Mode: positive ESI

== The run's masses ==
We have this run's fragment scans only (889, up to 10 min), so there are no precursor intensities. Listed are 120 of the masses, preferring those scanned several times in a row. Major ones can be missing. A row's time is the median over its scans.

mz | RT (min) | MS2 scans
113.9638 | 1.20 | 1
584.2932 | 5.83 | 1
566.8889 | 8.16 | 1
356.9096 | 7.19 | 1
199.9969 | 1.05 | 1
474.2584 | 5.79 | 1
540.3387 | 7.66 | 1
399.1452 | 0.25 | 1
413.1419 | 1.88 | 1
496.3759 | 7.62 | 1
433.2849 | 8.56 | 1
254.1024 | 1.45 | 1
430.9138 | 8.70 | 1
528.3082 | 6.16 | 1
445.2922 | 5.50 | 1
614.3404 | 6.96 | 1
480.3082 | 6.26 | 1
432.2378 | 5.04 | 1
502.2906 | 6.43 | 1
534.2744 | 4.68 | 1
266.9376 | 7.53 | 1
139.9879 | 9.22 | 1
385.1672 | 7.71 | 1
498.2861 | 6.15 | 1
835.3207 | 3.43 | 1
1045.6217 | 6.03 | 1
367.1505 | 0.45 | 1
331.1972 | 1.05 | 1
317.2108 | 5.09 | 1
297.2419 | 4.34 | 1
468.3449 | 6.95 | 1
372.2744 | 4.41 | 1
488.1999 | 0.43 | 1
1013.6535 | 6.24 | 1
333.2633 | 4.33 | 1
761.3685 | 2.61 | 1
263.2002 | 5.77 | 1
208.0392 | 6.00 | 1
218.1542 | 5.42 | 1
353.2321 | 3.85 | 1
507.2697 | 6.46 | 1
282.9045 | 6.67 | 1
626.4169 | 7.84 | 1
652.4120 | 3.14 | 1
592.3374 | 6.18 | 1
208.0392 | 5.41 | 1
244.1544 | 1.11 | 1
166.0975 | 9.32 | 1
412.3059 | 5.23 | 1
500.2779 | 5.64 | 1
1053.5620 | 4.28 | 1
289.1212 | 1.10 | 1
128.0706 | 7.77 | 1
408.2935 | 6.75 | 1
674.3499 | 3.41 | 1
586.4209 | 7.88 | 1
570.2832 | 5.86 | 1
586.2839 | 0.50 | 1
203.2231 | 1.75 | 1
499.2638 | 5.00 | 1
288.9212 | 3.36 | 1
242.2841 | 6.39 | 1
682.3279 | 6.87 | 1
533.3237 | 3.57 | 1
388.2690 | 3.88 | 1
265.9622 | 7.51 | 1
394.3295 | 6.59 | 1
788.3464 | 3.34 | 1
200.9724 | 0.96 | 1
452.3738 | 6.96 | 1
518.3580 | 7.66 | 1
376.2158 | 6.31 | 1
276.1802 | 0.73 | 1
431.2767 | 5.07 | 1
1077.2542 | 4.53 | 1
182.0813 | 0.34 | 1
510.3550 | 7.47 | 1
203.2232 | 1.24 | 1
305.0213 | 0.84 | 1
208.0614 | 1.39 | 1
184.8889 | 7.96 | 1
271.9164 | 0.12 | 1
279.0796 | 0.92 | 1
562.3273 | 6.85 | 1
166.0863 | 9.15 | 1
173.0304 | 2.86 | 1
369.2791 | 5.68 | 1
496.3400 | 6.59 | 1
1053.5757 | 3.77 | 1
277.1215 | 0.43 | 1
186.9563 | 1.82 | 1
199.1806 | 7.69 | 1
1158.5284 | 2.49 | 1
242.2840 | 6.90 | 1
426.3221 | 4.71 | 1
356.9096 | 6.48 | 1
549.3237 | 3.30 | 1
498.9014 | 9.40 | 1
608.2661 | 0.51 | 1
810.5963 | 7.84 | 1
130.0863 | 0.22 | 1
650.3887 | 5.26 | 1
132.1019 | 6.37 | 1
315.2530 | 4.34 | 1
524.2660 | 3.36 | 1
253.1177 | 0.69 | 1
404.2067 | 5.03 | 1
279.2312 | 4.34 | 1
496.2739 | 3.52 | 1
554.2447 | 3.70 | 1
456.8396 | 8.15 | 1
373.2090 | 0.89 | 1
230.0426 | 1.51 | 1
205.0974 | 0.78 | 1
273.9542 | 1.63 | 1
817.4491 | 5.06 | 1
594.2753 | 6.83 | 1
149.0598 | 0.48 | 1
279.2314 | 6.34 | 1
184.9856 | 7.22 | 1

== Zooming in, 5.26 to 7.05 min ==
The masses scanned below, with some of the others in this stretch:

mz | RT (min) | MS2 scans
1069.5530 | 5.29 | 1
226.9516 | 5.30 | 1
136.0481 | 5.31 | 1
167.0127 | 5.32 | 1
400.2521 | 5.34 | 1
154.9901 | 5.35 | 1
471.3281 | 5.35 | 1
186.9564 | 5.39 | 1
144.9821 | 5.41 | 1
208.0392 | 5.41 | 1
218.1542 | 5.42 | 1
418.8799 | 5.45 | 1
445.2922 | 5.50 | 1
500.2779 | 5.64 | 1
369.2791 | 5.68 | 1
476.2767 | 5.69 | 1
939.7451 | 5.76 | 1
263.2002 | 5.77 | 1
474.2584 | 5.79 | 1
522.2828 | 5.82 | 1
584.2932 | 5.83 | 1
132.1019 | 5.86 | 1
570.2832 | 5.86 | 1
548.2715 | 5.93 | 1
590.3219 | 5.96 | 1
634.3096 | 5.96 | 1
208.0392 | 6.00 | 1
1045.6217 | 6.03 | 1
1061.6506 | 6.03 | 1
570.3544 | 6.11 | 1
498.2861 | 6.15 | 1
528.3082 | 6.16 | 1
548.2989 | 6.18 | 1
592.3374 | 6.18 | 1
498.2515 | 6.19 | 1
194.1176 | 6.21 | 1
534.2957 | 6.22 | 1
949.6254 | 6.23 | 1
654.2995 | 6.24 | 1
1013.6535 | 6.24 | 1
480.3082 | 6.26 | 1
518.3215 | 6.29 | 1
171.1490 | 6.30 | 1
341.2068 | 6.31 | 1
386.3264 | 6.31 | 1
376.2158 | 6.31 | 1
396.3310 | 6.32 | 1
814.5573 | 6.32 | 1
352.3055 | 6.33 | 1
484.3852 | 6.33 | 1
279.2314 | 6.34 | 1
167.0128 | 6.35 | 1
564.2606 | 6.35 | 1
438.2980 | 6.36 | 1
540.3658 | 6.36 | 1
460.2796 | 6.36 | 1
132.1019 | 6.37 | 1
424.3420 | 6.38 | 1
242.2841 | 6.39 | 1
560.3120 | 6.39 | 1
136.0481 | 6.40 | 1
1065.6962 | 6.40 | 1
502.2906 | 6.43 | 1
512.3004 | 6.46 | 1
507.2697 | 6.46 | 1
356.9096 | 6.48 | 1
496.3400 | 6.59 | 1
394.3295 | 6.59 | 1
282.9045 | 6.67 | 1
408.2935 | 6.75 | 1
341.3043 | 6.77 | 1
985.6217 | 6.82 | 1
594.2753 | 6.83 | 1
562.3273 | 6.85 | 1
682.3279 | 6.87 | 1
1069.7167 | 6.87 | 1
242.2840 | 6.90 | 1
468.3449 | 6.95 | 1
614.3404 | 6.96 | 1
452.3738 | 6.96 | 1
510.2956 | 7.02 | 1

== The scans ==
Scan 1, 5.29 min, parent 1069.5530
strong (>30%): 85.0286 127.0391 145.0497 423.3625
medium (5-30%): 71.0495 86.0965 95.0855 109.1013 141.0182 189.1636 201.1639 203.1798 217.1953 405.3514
Low-mass fragments fit 127.0391 C6H7O3+, 109.1013 C8H13+, 95.0855 C7H11+, 86.0965 C5H12N+, 85.0286 C4H5O2+, 71.0495 C4H7O+. Commonly read as 86.0965 (leucine or isoleucine immonium), though other structures fit.

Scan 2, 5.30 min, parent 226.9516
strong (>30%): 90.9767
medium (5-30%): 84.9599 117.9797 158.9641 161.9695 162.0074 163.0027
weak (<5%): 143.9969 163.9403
Likely salt cluster ion. (p = 0.80)

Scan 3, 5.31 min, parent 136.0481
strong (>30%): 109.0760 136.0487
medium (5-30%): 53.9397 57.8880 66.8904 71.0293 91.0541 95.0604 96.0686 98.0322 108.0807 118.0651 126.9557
Ion formula C4H7N3NaO+; adduct and structure open. This ion alone may not settle the call.

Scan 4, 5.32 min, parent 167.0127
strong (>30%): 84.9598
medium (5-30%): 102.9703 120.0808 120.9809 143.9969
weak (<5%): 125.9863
Likely inorganic or metal-containing ion. (p = 0.80)

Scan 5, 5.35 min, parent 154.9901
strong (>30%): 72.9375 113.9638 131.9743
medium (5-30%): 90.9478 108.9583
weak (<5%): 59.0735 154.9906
Likely inorganic or metal-containing ion. (p = 0.80)

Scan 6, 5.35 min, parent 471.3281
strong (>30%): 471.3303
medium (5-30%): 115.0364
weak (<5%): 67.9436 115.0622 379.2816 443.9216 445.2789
Ion C24H48NaO7+, likely [M+Na]+ of C24H48O7; structure open. This scan alone may not settle the call. (p = 0.80).
Peaks: m/z 115.0364 C3H8NaO3+ | m/z 379.2816 C21H40NaO4+ (loss of C3H8O3) | m/z 471.3303 C24H48NaO7+ precursor

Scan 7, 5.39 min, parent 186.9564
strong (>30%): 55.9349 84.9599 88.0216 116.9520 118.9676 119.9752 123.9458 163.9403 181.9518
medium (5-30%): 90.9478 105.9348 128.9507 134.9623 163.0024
Likely inorganic or metal-containing ion. (p = 0.80)

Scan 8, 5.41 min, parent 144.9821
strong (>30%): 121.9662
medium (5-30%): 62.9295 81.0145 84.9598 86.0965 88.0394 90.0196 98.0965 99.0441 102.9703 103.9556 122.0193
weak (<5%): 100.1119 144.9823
Likely inorganic or metal-containing ion. (p = 0.80)

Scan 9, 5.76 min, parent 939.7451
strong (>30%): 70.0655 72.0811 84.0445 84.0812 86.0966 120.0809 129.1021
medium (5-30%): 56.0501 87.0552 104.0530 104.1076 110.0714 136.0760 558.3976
Low-mass fragments fit 136.0760 C8H10NO+, 120.0809 C8H10N+, 110.0714 C5H8N3+, 104.1076 C5H14NO+, 87.0552 C3H7N2O+, 86.0966 C5H12N+, 84.0812 C5H10N+, 84.0445 C4H6NO+, 72.0811 C4H10N+, 70.0655 C4H8N+, 56.0501 C3H6N+. Commonly read as 136.0760 (tyrosine immonium), 120.0809 (phenylalanine immonium), 86.0966 (leucine or isoleucine immonium), though other structures fit.

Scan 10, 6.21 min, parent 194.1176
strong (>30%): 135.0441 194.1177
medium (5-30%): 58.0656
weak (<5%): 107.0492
Tentatively (4-carboxyphenyl)methyl-trimethylazanium, C[N+](C)(C)Cc1ccc(C(=O)O)cc1 (C11H16NO2, [M]+). (p = 0.58).
Peaks: m/z 58.0656 C3H8N+ | m/z 107.0492 C7H7O+ (loss of C4H9NO) | m/z 135.0441 C8H7O2+ (loss of C3H9N) | m/z 194.1177 C11H16NO2+ precursor
Chance of each structure for C11H16NO2 [M]+: (4-carboxyphenyl)methyl-trimethylazanium, C[N+](C)(C)Cc1ccc(C(=O)O)cc1, p=0.58 | (3-carboxyphenyl)methyl-trimethylazanium, C[N+](C)(C)Cc1cccc(C(=O)O)c1, p=0.06 | other, p=0.36

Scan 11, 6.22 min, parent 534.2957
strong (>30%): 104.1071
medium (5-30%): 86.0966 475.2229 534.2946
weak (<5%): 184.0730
Probably LPC 16:0, C24H50NO7P, as [M+K]+. (p = 0.83).
Peaks: m/z 86.0966 C5H12N+ | m/z 104.1071 C5H14NO+ | m/z 475.2229 C21H41KO7P+ (loss of C3H9N) | m/z 534.2946 C24H50KNO7P+ precursor

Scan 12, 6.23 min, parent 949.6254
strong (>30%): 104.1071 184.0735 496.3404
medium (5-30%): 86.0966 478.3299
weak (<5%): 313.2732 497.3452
Low-mass fragments fit 104.1071 C5H14NO+, 86.0966 C5H12N+. Commonly read as 104.1071 (choline), though other structures fit.

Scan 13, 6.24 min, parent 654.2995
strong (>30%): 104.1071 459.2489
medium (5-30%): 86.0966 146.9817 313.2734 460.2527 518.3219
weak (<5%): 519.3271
Low-mass fragments fit 104.1071 C5H14NO+, 86.0966 C5H12N+. Commonly read as 104.1071 (choline), though other structures fit.

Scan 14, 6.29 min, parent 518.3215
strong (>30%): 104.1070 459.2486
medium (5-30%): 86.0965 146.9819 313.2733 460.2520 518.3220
Appears at about the same time as scan 11, and the two masses fit one molecule, C24H50NO7P, as [M+K]+ there and [M+Na]+ here. Lipid LPC 16:0 (C24H50NO7P, [M+Na]+), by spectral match. Branching and the place of the chain on the backbone are not determined. (lysophosphatidylcholine).
Peaks: m/z 86.0965 C5H12N+ | m/z 104.1070 C5H14NO+ | m/z 146.9819 C2H5NaO4P+ | m/z 313.2733 C19H37O3+ | m/z 459.2486 C21H41NaO7P+ (loss of C3H9N) | m/z 518.3220 C24H50NNaO7P+ precursor

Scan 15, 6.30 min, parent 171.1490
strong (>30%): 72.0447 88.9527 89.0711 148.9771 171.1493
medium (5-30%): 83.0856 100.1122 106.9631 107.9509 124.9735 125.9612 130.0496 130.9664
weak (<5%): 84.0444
Ion C9H19N2O+, likely [M+H]+ of C9H18N2O; structure open. Much of the strong signal is not assigned to this ion.

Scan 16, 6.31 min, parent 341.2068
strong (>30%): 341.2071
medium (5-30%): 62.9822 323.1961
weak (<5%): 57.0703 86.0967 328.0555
Best ion formula, uncertain: C17H29N2O5+. (p = 0.84).
Peaks: m/z 57.0703 C4H9+ | m/z 86.0967 C5H12N+ | m/z 323.1961 C17H27N2O4+ (loss of H2O) | m/z 341.2071 C17H29N2O5+ precursor
Chance of each structure for C17H25NO5 [M+NH4]+: 4-morpholin-4-yl-1-(2,4,6-trimethoxyphenyl)butan-1-one, COc1cc(OC)c(C(=O)CCCN2CCOCC2)c(OC)c1, p=0.12 | other, p=0.88

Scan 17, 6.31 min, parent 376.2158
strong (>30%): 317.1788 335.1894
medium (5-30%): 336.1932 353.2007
No confident match or formula.

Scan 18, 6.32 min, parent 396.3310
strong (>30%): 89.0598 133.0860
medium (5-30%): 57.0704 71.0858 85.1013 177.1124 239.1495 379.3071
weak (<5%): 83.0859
Tentatively 2-[2-[2-[2-(2-decoxyethoxy)ethoxy]ethoxy]ethoxy]ethanol, CCCCCCCCCCOCCOCCOCCOCCOCCO or a related isomer (C20H42O6, [M+NH4]+). (p = 0.52). Likely class: Organooxygen compounds.
Peaks: m/z 57.0704 C4H9+ | m/z 71.0858 C5H11+ | m/z 85.1013 C6H13+ | m/z 89.0598 C4H9O2+ | m/z 133.0860 C6H13O3+ | m/z 177.1124 C8H17O4+ | m/z 239.1495 C10H23O6+ | m/z 379.3071 C20H43O6+ (loss of NH3)

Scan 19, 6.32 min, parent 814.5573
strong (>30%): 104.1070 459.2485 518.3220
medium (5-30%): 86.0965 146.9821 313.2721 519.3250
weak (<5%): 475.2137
Low-mass fragments fit 104.1070 C5H14NO+, 86.0965 C5H12N+. Commonly read as 104.1070 (choline), though other structures fit.

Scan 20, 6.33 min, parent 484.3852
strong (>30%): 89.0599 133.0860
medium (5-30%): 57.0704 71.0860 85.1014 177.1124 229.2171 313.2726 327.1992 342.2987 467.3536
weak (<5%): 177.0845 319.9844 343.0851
Tentatively CCCCCCCCCCOCCOCCOCCOCCOCCOCCOCCO or a related isomer (C24H50O8, [M+NH4]+). (p = 0.65). Likely class: Organooxygen compounds.
Peaks: m/z 57.0704 C4H9+ | m/z 71.0860 C5H11+ | m/z 85.1014 C6H13+ | m/z 89.0599 C4H9O2+ | m/z 133.0860 C6H13O3+ | m/z 177.1124 C8H17O4+ | m/z 229.2171 C14H29O2+

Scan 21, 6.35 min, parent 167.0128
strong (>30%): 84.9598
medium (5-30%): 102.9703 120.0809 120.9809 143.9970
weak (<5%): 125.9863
Probably not a sample metabolite as such: calcium adduct ion, CaC5H7N2O2+. (p = 0.86)

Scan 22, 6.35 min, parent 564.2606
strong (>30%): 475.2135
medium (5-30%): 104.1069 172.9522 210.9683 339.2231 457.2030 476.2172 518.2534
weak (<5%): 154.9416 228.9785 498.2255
Candidate ion formulas, none certain: C27H43NNaO8S+, score 0.13. Low-mass fragments fit 104.1069 C5H14NO+.

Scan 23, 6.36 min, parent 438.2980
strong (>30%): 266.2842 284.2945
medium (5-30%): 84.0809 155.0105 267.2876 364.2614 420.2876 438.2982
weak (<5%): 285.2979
[M+H]+ of LPE O-16:1, C21H44NO6P; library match, given at the level the spectrum supports. (ether lysophosphatidylethanolamine).
Peaks: m/z 84.0809 C5H10N+ | m/z 155.0105 C3H8O5P+ | m/z 266.2842 C18H36N+ | m/z 284.2945 C18H38NO+ | m/z 364.2614 C18H39NO4P+ (loss of C3H6O2) | m/z 420.2876 C21H43NO5P+ (loss of H2O) | m/z 438.2982 C21H45NO6P+ precursor

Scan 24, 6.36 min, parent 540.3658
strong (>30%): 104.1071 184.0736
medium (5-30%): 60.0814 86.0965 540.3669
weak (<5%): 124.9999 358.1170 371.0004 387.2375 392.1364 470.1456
Ion C26H55NO8P+, likely [M+H]+ of C26H54NO8P; structure open. (p = 0.93). Likely class: Glycerophospholipids.
Peaks: m/z 60.0814 C3H10N+ | m/z 86.0965 C5H12N+ | m/z 104.1071 C5H14NO+ | m/z 184.0736 C5H15NO4P+ | m/z 540.3669 C26H55NO8P+ precursor

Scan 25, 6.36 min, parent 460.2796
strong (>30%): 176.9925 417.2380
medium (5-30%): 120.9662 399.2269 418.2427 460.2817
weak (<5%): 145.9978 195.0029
Elutes with scan 23, and the two masses fit one molecule, C21H44NO6P, as [M+H]+ there and [M+Na]+ here. A weak lead: LPE O-16:1, C21H44NO6P, [M+Na]+. (p = 0.54).
Peaks: m/z 145.9978 C2H6NNaO3P+ | m/z 176.9925 C3H7NaO5P+ | m/z 195.0029 C3H9NaO6P+ | m/z 399.2269 C19H37NaO5P+ (loss of C2H7NO) | m/z 417.2380 C19H39NaO6P+ (loss of C2H5N) | m/z 460.2817 C21H44NNaO6P+ precursor

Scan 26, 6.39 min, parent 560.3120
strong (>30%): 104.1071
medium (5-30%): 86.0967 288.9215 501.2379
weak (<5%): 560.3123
Probably LPC 18:1, C26H52NO7P, as [M+K]+. (p = 0.89).
Peaks: m/z 86.0967 C5H12N+ | m/z 104.1071 C5H14NO+ | m/z 501.2379 C23H43KO7P+ (loss of C3H9N) | m/z 560.3123 C26H52KNO7P+ precursor

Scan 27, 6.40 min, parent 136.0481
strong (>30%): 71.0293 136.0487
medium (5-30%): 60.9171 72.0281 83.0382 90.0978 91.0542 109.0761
Best ion formula, uncertain: C4H7N3NaO+. This ion alone may not settle the call.

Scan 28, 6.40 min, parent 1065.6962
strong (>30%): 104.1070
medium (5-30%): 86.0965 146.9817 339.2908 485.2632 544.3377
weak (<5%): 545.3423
Low-mass fragments fit 104.1070 C5H14NO+, 86.0965 C5H12N+. Commonly read as 104.1070 (choline), 86.0965 (leucine or isoleucine immonium), though other structures fit.

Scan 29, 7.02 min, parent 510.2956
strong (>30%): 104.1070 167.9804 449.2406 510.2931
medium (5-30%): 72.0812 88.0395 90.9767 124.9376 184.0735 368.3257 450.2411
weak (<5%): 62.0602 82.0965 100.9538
Low-mass fragments fit 104.1070 C5H14NO+, 88.0395 C3H6NO2+, 72.0812 C4H10N+. Commonly read as 104.1070 (choline), though other structures fit.

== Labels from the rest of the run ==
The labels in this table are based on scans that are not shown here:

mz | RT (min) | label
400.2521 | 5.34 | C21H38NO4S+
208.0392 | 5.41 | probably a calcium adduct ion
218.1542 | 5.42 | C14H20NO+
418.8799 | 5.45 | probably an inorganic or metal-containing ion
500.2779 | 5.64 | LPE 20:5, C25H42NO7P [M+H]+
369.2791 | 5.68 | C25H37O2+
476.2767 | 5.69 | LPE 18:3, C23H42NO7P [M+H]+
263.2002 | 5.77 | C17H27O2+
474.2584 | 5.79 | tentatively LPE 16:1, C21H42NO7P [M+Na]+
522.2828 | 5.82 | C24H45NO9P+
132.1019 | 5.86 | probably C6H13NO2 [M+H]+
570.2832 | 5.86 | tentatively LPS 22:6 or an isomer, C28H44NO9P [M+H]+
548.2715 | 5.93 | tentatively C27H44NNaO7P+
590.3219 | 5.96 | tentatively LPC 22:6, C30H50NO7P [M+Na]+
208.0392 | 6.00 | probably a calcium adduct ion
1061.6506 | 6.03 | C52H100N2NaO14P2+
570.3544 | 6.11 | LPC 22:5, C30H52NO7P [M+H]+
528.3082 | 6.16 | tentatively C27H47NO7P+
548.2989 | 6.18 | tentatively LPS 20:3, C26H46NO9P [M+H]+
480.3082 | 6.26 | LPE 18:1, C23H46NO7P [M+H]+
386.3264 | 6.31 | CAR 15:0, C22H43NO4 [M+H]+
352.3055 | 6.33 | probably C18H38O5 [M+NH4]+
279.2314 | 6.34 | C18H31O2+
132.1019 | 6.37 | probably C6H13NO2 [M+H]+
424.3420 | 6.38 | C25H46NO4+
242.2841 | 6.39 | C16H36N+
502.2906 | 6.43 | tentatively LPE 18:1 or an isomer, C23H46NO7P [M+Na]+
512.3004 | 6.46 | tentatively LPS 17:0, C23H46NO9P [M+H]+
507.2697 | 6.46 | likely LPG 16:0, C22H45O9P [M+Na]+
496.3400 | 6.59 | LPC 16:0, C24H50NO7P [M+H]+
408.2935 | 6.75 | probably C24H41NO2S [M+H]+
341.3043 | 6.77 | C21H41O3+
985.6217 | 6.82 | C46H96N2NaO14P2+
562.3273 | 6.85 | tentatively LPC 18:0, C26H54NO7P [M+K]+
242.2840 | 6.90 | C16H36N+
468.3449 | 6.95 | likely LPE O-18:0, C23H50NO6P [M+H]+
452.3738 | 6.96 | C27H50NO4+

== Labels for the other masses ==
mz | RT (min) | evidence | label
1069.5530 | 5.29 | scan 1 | no label
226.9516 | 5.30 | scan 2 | probably a salt cluster ion
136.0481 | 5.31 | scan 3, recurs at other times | probably C4H7N3NaO+ (perhaps background, or a peak's tail)
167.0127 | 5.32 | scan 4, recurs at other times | probably an inorganic or metal-containing ion (perhaps background, or a peak's tail)
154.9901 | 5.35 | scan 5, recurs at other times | probably an inorganic or metal-containing ion (perhaps background, or a peak's tail)
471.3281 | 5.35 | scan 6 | probably C24H48O7 [M+Na]+
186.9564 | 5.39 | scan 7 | probably an inorganic or metal-containing ion
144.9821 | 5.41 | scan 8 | probably an inorganic or metal-containing ion
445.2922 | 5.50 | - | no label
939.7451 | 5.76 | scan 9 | no label
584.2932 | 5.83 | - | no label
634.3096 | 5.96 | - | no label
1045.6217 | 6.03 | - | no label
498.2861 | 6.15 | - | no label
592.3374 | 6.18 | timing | probably [M+Na]+ of the molecule that gives 570.3544 (LPC 22:5)
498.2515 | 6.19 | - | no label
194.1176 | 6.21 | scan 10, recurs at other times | tentatively (4-carboxyphenyl)methyl-trimethylazanium, C11H16NO2 [M]+, usually a lab contaminant (perhaps background, or a peak's tail)
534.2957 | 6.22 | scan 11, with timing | probably [M+K]+ of the molecule that gives 518.3215 (putatively LPC 16:0)
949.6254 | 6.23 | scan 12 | no label
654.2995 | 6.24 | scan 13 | no label
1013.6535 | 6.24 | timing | probably [2M+Na]+ of the molecule that gives 518.3215 (putatively LPC 16:0)
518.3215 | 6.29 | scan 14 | putatively LPC 16:0, C24H50NO7P [M+Na]+
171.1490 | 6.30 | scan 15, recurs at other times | probably C9H18N2O [M+H]+ (the spectrum may be mixed) (perhaps background, or a peak's tail)
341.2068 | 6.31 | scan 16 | tentatively C17H29N2O5+
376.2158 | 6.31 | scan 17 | no label
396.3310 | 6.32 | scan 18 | tentatively 2-[2-[2-[2-(2-decoxyethoxy)ethoxy]ethoxy]ethoxy]ethanol or an isomer, C20H42O6 [M+NH4]+, usually a lab contaminant
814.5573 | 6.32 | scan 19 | no label
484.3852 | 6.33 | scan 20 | tentatively CCCCCCCCCCOCCOCCOCCOCCOCCOCCOCCO or an isomer, C24H50O8 [M+NH4]+, usually a lab contaminant
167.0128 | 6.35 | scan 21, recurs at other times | probably a calcium adduct ion (perhaps background, or a peak's tail)
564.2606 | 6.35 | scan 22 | no label
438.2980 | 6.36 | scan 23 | putatively LPE O-16:1, C21H44NO6P [M+H]+
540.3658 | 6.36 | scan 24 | probably C26H54NO8P [M+H]+
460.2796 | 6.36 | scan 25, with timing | probably [M+Na]+ of the molecule that gives 438.2980 (putatively LPE O-16:1)
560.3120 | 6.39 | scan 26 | likely LPC 18:1, C26H52NO7P [M+K]+
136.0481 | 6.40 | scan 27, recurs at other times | tentatively C4H7N3NaO+ (perhaps background, or a peak's tail)
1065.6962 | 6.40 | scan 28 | no label
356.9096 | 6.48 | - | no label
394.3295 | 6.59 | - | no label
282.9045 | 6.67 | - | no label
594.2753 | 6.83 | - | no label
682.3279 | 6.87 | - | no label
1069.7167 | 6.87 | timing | probably [2M+Na]+ of the molecule that gives 562.3273 (tentatively LPC 18:0)
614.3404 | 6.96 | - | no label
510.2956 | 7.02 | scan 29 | no label

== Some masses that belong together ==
- At 6.11 min, 2 masses probably come from one molecule, LPC 22:5 (C30H52NO7P): 570.3544 [M+H]+ and 592.3374 [M+Na]+.
- At 6.29 min, 3 masses probably come from one molecule, putatively LPC 16:0 (C24H50NO7P): 518.3215 [M+Na]+, 534.2957 [M+K]+ and 1013.6535 [2M+Na]+.
- At 6.36 min, 2 masses probably come from one molecule, putatively LPE O-16:1 (C21H44NO6P): 438.2980 [M+H]+ and 460.2796 [M+Na]+.
- At 6.85 min, 2 masses probably come from one molecule, tentatively LPC 18:0 (C26H54NO7P): 562.3273 [M+K]+ and 1069.7167 [2M+Na]+.